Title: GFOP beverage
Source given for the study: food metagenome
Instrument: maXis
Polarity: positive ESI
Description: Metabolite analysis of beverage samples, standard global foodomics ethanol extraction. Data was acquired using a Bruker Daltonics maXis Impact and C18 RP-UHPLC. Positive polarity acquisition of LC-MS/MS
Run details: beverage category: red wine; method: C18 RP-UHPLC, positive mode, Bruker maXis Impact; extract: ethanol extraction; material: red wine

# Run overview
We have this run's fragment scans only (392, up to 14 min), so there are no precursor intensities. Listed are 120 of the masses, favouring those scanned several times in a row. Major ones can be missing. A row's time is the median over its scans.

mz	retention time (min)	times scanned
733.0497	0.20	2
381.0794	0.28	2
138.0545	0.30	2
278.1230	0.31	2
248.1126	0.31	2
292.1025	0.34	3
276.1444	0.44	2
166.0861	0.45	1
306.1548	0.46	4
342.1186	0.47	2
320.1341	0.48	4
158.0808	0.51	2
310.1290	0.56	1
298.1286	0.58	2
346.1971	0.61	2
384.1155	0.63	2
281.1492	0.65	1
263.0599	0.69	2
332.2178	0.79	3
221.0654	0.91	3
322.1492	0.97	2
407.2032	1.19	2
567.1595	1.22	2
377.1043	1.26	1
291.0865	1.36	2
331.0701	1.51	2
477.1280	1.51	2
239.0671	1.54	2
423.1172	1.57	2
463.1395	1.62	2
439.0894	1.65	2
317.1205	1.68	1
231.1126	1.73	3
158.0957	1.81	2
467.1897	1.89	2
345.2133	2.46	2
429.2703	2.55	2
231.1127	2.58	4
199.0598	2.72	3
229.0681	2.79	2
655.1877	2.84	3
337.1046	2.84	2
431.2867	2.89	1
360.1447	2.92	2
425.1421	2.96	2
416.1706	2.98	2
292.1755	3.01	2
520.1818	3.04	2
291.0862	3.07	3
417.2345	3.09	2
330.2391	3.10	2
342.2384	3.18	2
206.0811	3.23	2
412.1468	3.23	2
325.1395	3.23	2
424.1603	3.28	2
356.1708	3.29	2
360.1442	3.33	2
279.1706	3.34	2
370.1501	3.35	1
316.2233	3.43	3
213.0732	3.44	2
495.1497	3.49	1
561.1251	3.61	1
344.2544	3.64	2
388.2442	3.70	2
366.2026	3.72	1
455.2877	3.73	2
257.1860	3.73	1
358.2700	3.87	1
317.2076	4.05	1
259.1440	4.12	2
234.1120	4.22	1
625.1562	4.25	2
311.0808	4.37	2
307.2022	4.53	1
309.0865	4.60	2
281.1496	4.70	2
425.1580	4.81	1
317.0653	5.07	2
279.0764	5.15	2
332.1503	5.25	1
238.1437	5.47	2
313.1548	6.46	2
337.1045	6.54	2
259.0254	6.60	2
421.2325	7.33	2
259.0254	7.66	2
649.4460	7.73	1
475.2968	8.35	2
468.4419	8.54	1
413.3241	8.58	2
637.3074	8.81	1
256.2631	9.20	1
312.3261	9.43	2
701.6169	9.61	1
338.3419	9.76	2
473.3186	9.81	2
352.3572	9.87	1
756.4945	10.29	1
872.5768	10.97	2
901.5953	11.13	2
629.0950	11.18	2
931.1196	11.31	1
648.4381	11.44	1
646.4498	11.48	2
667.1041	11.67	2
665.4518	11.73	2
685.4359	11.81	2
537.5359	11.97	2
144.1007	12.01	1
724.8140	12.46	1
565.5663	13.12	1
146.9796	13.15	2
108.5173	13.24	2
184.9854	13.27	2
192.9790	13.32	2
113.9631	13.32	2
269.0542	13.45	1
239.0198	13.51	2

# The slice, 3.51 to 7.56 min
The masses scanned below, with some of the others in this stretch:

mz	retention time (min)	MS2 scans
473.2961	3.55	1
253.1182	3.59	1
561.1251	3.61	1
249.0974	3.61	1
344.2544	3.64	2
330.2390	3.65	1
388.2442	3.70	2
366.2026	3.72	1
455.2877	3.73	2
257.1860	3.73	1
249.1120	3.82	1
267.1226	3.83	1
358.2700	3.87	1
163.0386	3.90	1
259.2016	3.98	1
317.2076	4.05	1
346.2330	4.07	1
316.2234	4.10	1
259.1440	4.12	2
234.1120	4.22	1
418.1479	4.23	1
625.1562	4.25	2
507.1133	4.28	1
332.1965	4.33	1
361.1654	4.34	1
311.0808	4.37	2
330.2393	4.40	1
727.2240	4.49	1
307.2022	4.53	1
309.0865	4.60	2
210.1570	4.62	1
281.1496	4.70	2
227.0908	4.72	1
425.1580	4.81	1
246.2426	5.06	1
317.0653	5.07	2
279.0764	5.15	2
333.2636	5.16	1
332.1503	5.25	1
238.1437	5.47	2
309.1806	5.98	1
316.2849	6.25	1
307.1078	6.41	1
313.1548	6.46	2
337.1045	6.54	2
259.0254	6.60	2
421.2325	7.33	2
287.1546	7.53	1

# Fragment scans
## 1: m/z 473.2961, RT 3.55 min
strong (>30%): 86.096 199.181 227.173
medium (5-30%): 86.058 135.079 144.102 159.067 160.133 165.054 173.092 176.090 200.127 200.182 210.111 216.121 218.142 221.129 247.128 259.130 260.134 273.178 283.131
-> Ion C22H41N4O7+, likely [M+H]+ of C22H40N4O7; structure open. Estimated probability 0.90.
Annotated peaks:
- m/z 86.096 C5H12N+
- m/z 144.102 C7H14NO2+
- m/z 159.067 C8H7N4+
- m/z 160.133 C8H18NO2+
- m/z 165.054 C9H9O3+
- m/z 173.092 C7H13N2O3+
- m/z 247.128 C10H19N2O5+
- m/z 259.130 C11H19N2O5+

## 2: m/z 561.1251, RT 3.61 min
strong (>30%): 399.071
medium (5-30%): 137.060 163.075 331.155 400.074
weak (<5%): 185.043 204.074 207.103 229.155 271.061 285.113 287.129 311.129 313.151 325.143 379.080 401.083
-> Ion formula probably C26H25O14+. Estimated probability 0.72.
Annotated peaks:
- m/z 137.060 C8H9O2+
- m/z 163.075 C10H11O2+
- m/z 185.043 C8H9O5+
- m/z 399.071 C20H15O9+ (loss of C6H10O5)
Chance of each structure for C26H24O14 [M+H]+:
- 43% COc1cc(-c2oc3cc(=O)cc4oc(O)c(C=O)c(c2OC2OC(CO)C(O)C(O)C2O)c43)cc(OC)c1O
- 14% COc1cc(-c2oc3cc(=O)cc4oc(C(=O)O)cc(c2OC2OC(CO)C(O)C(O)C2O)c43)cc(OC)c1O
- 43% other

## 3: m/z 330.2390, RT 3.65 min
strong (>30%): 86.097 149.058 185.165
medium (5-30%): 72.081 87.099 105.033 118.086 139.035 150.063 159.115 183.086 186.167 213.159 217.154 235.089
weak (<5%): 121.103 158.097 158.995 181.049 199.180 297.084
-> [M+H]+ of C16H31N3O4; a weak lead is Ile-Val-Val, CCC(C)C(N)C(=O)NC(C(=O)NC(C(=O)O)C(C)C)C(C)C or something close to it. Estimated probability 0.51. Likely class: Polypeptides.
Annotated peaks:
- m/z 72.081 C4H10N+
- m/z 86.097 C5H12N+
- m/z 105.033 C7H5O+
- m/z 118.086 C5H12NO2+
- m/z 181.049 C9H9O4+
- m/z 185.165 C10H21N2O+ (loss of C6H11NO3)
- m/z 199.180 C11H23N2O+ (loss of C5H9NO3)
- m/z 213.159 C11H21N2O2+ (loss of C5H11NO2)
- m/z 217.154 C10H21N2O3+ (loss of C6H11NO)
Chance of each structure for C16H31N3O4 [M+H]+:
- 24% Ile-Val-Val, CCC(C)C(N)C(=O)NC(C(=O)NC(C(=O)O)C(C)C)C(C)C
- 12% Leu-Val-Val, CC(C)CC(N)C(=O)NC(C(=O)NC(C(=O)O)C(C)C)C(C)C
- 64% other

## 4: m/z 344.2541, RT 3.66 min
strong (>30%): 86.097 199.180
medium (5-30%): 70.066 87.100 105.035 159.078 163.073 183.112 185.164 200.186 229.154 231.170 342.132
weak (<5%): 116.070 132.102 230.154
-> Ion C17H34N3O4+, likely [M+H]+ of C17H33N3O4; structure open. Estimated probability 0.95.
Annotated peaks:
- m/z 86.097 C5H12N+
- m/z 116.070 C5H10NO2+
- m/z 132.102 C6H14NO2+
- m/z 163.073 C8H9N3O+•
- m/z 183.112 C9H15N2O2+ (loss of C8H19NO2)
- m/z 185.164 C10H21N2O+ (loss of C7H13NO3)
- m/z 199.180 C11H23N2O+ (loss of C6H11NO3)
- m/z 229.154 C11H21N2O3+ (loss of C6H13NO)
- m/z 230.154 C15H20NO+
- m/z 231.170 C11H23N2O3+ (loss of C6H11NO)
Chance of each structure for C17H33N3O4 [M+H]+:
- 8% Leu-Leu-Val, CC(C)CC(N)C(=O)NC(CC(C)C)C(=O)NC(C(=O)O)C(C)C
- 4% Ile-Leu-Val, CCC(C)C(N)C(=O)NC(CC(C)C)C(=O)NC(C(=O)O)C(C)C
- 88% other

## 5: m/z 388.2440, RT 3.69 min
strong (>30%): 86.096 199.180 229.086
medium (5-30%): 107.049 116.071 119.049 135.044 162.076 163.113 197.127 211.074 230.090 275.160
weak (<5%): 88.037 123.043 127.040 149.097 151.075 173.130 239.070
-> Low-mass fragments fit 116.071 C5H10NO2+, 107.049 C7H7O+, 86.096 C5H12N+. No formula scored well. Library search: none.

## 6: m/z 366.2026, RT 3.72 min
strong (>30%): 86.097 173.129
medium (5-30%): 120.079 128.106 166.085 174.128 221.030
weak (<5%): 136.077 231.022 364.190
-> [M+H]+ of C18H27N3O5; a weak lead is Ser-Leu-Phe, CC(C)CC(NC(=O)C(N)CO)C(=O)NC(Cc1ccccc1)C(=O)O or something close to it. Estimated probability 0.53. Likely class: Polypeptides.
Annotated peaks:
- m/z 86.097 C5H12N+
- m/z 128.106 C7H14NO+
- m/z 173.129 C8H17N2O2+ (loss of C10H11NO3)
- m/z 174.128 C12H16N+ (loss of C6H12N2O5)
Chance of each structure for C18H27N3O5 [M+H]+:
- 26% Ser-Leu-Phe, CC(C)CC(NC(=O)C(N)CO)C(=O)NC(Cc1ccccc1)C(=O)O
- 7% Ser-Ile-Phe, CCC(C)C(NC(=O)C(N)CO)C(=O)NC(Cc1ccccc1)C(=O)O
- 67% other

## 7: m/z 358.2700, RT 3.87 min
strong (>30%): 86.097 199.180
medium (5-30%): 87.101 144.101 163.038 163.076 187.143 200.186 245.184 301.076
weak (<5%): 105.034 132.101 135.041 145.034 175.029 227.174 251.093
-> Ion C18H36N3O4+, likely [M+H]+ of C18H35N3O4; structure open. Estimated probability 0.95.
Annotated peaks:
- m/z 86.097 C5H12N+
- m/z 132.101 C6H14NO2+
- m/z 144.101 C7H14NO2+
- m/z 163.038 C9H7O3+
- m/z 163.076 C10H11O2+
- m/z 199.180 C11H23N2O+ (loss of C7H13NO3)
- m/z 245.184 C12H25N2O3+ (loss of C6H11NO)
Chance of each structure for C18H35N3O4 [M+H]+:
- 15% Leu-leu-leu, CC(C)CC(N)C(=O)NC(CC(C)C)C(=O)NC(CC(C)C)C(=O)O
- 4% Ile-Ile-Ile, CCC(C)C(N)C(=O)NC(C(=O)NC(C(=O)O)C(C)CC)C(C)CC
- 81% other

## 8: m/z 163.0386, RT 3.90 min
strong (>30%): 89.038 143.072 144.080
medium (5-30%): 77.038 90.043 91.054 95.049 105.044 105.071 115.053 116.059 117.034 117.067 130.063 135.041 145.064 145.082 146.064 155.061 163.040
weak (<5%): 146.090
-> Ion formula probably C9H7O3+. Much of the strong signal is not assigned to this ion.

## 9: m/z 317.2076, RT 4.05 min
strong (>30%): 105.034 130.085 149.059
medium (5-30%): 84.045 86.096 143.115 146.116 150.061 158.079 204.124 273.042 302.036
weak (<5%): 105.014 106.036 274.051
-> Ion C15H29N2O5+, likely [M+H]+ of C15H28N2O5; structure open. Estimated probability 0.84. Likely class: Carboxylic acids and derivatives.
Annotated peaks:
- m/z 86.096 C5H12N+
- m/z 105.034 C7H5O+
- m/z 130.085 C6H12NO2+ (loss of C9H17NO3)
- m/z 149.059 C9H9O2+
- m/z 204.124 C9H18NO4+ (loss of C6H11NO)
Chance of each structure for C15H28N2O5 [M+H]+:
- 18% CCOC(=O)CCC(NC(=O)C(N)CC(C)C)C(=O)OCC
- 82% other

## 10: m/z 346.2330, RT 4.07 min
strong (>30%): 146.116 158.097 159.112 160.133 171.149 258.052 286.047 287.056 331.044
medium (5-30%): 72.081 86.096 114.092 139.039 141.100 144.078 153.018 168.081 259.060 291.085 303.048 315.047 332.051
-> Low-mass fragments fit 158.097 C11H12N+, 139.039 C7H7O3+, 114.092 C6H12NO+, 86.096 C5H12N+, 72.081 C4H10N+. No formula scored well. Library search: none.

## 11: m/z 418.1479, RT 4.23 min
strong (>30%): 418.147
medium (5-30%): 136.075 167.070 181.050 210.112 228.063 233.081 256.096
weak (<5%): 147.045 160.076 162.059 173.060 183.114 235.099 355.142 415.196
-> Losses from the precursor: C6H10O5 to 256.096. No formula scored well. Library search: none.

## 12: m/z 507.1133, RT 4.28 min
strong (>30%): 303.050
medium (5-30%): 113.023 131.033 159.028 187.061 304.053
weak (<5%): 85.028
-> [M+H]+ of C23H22O13; a weak lead is CCOC(=O)C1OC(Oc2c(-c3ccc(O)c(O)c3)oc3cc(O)cc(O)c3c2=O)C(O)C(O)C1O or something close to it. Estimated probability 0.51. Likely class: Flavonoids.
Annotated peaks:
- m/z 85.028 C4H5O2+
- m/z 113.023 C5H5O3+
- m/z 131.033 C5H7O4+
- m/z 159.028 C6H7O5+
- m/z 303.050 C15H11O7+
Chance of each structure for C23H22O13 [M+H]+:
- 25% CCOC(=O)C1OC(Oc2c(-c3ccc(O)c(O)c3)oc3cc(O)cc(O)c3c2=O)C(O)C(O)C1O
- 75% other

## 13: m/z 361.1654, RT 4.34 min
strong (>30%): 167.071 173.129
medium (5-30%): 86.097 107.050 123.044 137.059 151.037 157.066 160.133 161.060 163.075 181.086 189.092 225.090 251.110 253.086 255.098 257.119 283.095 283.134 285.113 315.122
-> Low-mass fragments fit 167.071 C9H11O3+, 160.133 C8H18NO2+, 123.044 C7H7O2+, 107.050 C7H7O+, 86.097 C5H12N+. No formula scored well. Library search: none.

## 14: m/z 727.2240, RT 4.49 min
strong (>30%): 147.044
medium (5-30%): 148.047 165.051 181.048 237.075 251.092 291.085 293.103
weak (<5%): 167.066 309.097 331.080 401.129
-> Ion C36H39O16+, likely [M+H]+ of C36H38O16; structure open. Estimated probability 0.77.
Annotated peaks:
- m/z 147.044 C9H7O2+
- m/z 237.075 C12H13O5+
- m/z 251.092 C13H15O5+
- m/z 291.085 C15H15O6+
- m/z 293.103 C15H17O6+
- m/z 309.097 C15H17O7+
- m/z 331.080 C17H15O7+
- m/z 401.129 C14H25O13+

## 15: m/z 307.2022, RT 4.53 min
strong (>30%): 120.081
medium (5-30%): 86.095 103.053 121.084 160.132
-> Ion C17H27N2O3+, likely [M+H]+ of C17H26N2O3; structure open. Estimated probability 0.87. Likely class: Carboxylic acids and derivatives. This scan alone may not settle the call.
Annotated peaks:
- m/z 86.095 C5H12N+
- m/z 103.053 C8H7+
- m/z 120.081 C8H10N+ (loss of C9H17NO3)
- m/z 160.132 C8H18NO2+ (loss of C9H9NO)
Chance of each structure for C17H26N2O3 [M+H]+:
- 6% CCOC(=O)C(Cc1ccccc1)NC(=O)C(N)CC(C)C
- 5% CCOC(=O)C(Cc1ccccc1)NC(=O)C(N)C(C)CC (in silico)
- 89% other

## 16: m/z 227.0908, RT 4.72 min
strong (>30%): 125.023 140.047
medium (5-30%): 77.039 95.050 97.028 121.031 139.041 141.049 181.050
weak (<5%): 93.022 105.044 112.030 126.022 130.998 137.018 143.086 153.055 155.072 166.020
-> [M+H]+ of C11H14O5; best candidate, uncertain: ethyl 4-hydroxy-3,5-dimethoxybenzoate, CCOC(=O)c1cc(OC)c(O)c(OC)c1. Estimated probability 0.66. Likely class: Benzene and substituted derivatives.
Annotated peaks:
- m/z 77.039 C6H5+ (loss of C5H10O5)
- m/z 97.028 C5H5O2+ (loss of C6H10O3)
- m/z 125.023 C6H5O3+ (loss of C5H10O2)
- m/z 140.047 C7H8O3+•
- m/z 153.055 C8H9O3+ (loss of C3H6O2)
- m/z 181.050 C9H9O4+ (loss of C2H6O)
Chance of each structure for C11H14O5 [M+H]+:
- 66% ethyl 4-hydroxy-3,5-dimethoxybenzoate, CCOC(=O)c1cc(OC)c(O)c(OC)c1
- 8% COc1cc(C(=O)CCO)cc(OC)c1O
- 26% other

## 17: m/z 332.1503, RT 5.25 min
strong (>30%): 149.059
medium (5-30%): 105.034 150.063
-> Likely Diethylene glycol dibenzoate, O=C(OCCOCCOC(=O)c1ccccc1)c1ccccc1 or a close isomer (C18H18O5, [M+NH4]+). Estimated probability 0.89. Likely class: Benzene and substituted derivatives.
Annotated peaks:
- m/z 105.034 C7H5O+
- m/z 149.059 C9H9O2+ (loss of C9H13NO3)
Chance of each structure for C18H18O5 [M+NH4]+:
- 49% Diethylene glycol dibenzoate, O=C(OCCOCCOC(=O)c1ccccc1)c1ccccc1
- 51% other

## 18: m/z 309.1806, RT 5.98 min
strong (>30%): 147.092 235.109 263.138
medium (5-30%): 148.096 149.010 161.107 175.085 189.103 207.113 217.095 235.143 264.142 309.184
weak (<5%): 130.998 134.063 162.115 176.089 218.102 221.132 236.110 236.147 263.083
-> Losses from the precursor: C2H6O to 263.138. Low-mass fragments fit 161.107 C10H13N2+, 147.092 C9H11N2+. No formula scored well. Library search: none.

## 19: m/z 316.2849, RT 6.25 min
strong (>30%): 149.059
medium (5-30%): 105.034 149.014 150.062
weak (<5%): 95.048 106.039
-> Ion formula probably C18H38NO3+.

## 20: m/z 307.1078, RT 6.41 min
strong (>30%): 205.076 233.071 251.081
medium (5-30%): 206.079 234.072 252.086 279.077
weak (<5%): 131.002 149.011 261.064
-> Ion C18H15N2O3+, likely [M+H]+ of C18H14N2O3; structure open. Estimated probability 0.88.
Annotated peaks:
- m/z 205.076 C14H9N2+ (loss of C4H6O3)
- m/z 233.071 C15H9N2O+ (loss of C3H6O2)
- m/z 251.081 C15H11N2O2+ (loss of C3H4O)
- m/z 279.077 C16H11N2O3+ (loss of C2H4)

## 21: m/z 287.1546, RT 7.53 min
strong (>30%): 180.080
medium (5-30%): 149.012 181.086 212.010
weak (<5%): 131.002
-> Ion formula probably C20H19N2+. Estimated probability 0.66.
Annotated peaks:
- m/z 180.080 C13H10N+ (loss of C7H9N)
Chance of each structure for C20H18N2 [M+H]+:
- 19% N-(benzhydrylideneamino)-N-methylaniline, CN(N=C(c1ccccc1)c1ccccc1)c1ccccc1
- 4% 3-methyl-N-(3-methylphenyl)-9H-indeno[2,3-c]pyridin-9-amine, Cc1cccc(NC2c3ccccc3-c3cc(C)ncc32)c1
- 77% other

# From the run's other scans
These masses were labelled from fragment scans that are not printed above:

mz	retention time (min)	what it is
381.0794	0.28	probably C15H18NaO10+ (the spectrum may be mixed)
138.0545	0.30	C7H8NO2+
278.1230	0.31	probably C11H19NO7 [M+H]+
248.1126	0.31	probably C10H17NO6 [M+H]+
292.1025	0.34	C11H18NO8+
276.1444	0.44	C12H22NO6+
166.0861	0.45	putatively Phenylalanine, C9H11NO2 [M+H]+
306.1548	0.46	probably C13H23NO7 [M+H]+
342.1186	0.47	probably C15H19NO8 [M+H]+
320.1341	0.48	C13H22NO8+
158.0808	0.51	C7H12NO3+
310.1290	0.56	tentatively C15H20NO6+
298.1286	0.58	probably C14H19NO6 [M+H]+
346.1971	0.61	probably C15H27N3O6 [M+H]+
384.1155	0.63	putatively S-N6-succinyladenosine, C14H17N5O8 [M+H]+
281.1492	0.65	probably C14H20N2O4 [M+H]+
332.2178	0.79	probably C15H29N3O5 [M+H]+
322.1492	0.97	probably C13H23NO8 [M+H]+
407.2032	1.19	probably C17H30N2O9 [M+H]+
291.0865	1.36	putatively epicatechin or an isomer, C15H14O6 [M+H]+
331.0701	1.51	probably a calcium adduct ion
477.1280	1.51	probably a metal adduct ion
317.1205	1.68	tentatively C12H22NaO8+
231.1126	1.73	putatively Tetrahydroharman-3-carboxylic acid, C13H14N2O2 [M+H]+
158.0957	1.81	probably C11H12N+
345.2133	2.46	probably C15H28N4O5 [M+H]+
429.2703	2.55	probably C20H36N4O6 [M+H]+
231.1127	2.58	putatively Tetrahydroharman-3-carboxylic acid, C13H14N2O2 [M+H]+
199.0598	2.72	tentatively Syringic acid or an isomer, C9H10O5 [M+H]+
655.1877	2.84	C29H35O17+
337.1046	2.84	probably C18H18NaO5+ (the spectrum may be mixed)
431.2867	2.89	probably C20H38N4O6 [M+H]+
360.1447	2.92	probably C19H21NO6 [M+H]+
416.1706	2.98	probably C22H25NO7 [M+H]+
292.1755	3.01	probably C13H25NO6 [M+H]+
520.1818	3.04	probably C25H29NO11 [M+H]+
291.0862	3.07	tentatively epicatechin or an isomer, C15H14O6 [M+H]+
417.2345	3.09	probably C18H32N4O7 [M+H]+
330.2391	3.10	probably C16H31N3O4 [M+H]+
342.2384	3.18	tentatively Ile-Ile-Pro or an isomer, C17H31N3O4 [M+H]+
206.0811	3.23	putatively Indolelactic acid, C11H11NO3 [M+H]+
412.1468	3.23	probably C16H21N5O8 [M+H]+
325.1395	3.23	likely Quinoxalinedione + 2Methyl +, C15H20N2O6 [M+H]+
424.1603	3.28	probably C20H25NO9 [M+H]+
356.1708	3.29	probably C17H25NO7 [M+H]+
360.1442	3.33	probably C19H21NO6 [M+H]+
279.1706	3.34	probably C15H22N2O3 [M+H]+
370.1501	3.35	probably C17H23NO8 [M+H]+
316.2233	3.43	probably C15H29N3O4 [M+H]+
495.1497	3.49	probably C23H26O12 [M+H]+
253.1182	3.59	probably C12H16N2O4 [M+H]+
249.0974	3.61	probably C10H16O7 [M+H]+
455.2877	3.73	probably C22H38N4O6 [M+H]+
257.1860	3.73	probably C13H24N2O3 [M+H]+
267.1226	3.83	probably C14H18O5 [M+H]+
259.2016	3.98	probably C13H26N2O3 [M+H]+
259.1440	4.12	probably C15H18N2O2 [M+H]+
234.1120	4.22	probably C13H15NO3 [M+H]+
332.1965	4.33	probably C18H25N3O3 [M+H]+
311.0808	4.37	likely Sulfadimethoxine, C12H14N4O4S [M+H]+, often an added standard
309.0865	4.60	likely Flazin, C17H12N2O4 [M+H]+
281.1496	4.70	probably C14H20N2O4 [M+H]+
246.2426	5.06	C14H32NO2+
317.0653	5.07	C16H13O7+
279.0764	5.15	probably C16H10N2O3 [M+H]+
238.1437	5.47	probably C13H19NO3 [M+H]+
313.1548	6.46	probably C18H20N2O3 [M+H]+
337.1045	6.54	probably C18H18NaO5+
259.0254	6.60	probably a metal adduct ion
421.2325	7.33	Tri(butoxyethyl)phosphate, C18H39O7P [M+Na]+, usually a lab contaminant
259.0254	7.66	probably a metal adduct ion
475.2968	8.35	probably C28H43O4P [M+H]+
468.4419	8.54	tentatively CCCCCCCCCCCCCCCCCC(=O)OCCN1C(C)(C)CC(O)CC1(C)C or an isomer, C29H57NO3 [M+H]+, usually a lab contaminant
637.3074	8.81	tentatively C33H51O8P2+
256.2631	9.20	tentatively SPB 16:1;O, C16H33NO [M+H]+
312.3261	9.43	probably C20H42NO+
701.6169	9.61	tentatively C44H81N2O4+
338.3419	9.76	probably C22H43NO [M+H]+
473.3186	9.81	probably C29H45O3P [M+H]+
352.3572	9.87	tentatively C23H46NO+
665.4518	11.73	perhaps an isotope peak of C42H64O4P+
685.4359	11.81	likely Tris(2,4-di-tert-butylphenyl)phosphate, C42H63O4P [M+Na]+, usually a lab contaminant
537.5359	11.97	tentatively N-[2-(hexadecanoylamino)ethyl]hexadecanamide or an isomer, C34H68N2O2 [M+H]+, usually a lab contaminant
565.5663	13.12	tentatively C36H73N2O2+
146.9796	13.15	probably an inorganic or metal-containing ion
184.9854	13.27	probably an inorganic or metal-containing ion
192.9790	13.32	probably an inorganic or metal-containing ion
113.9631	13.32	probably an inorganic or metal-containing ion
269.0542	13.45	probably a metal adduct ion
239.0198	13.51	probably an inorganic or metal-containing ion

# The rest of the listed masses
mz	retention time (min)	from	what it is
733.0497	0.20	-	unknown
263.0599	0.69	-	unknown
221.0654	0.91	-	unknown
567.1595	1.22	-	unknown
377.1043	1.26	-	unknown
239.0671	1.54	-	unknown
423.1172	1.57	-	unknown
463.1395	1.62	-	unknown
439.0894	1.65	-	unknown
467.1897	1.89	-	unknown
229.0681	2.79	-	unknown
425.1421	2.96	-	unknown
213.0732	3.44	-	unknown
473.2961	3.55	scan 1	probably C22H40N4O7 [M+H]+
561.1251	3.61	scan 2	tentatively C26H25O14+
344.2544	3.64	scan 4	probably C17H33N3O4 [M+H]+
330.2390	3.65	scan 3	tentatively Ile-Val-Val or an isomer, C16H31N3O4 [M+H]+
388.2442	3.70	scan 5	unknown
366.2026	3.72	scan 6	tentatively Ser-Leu-Phe or an isomer, C18H27N3O5 [M+H]+
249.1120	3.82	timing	probably [M+H-H2O]+ of the molecule that gives 267.1226 (C14H18O5)
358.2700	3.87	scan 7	probably C18H35N3O4 [M+H]+
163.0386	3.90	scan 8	tentatively C9H7O3+ (the spectrum may be mixed)
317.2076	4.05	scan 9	probably C15H28N2O5 [M+H]+
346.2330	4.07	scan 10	unknown
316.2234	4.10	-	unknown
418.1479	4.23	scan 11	unknown
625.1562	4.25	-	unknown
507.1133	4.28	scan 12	tentatively CCOC(=O)C1OC(Oc2c(-c3ccc(O)c(O)c3)oc3cc(O)cc(O)c3c2=O)C(O)C(O)C1O or an isomer, C23H22O13 [M+H]+
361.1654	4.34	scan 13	unknown
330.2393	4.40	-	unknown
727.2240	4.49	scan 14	probably C36H38O16 [M+H]+
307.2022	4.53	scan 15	probably C17H26N2O3 [M+H]+
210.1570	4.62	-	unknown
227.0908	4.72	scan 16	tentatively ethyl 4-hydroxy-3,5-dimethoxybenzoate, C11H14O5 [M+H]+
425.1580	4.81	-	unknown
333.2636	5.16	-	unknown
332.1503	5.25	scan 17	likely Diethylene glycol dibenzoate or an isomer, C18H18O5 [M+NH4]+, usually a lab contaminant
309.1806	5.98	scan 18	unknown
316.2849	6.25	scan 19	tentatively C18H38NO3+
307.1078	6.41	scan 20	probably C18H14N2O3 [M+H]+
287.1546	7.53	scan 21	tentatively C20H19N2+
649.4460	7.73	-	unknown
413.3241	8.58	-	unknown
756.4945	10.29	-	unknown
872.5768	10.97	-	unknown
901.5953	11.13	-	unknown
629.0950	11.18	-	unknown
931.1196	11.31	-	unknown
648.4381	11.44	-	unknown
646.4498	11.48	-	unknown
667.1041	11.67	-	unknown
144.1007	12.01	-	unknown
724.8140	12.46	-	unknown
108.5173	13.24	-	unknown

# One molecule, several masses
- At 3.83 min, 2 masses probably come from one molecule, C14H18O5: 267.1226 [M+H]+ and 249.1120 [M+H-H2O]+.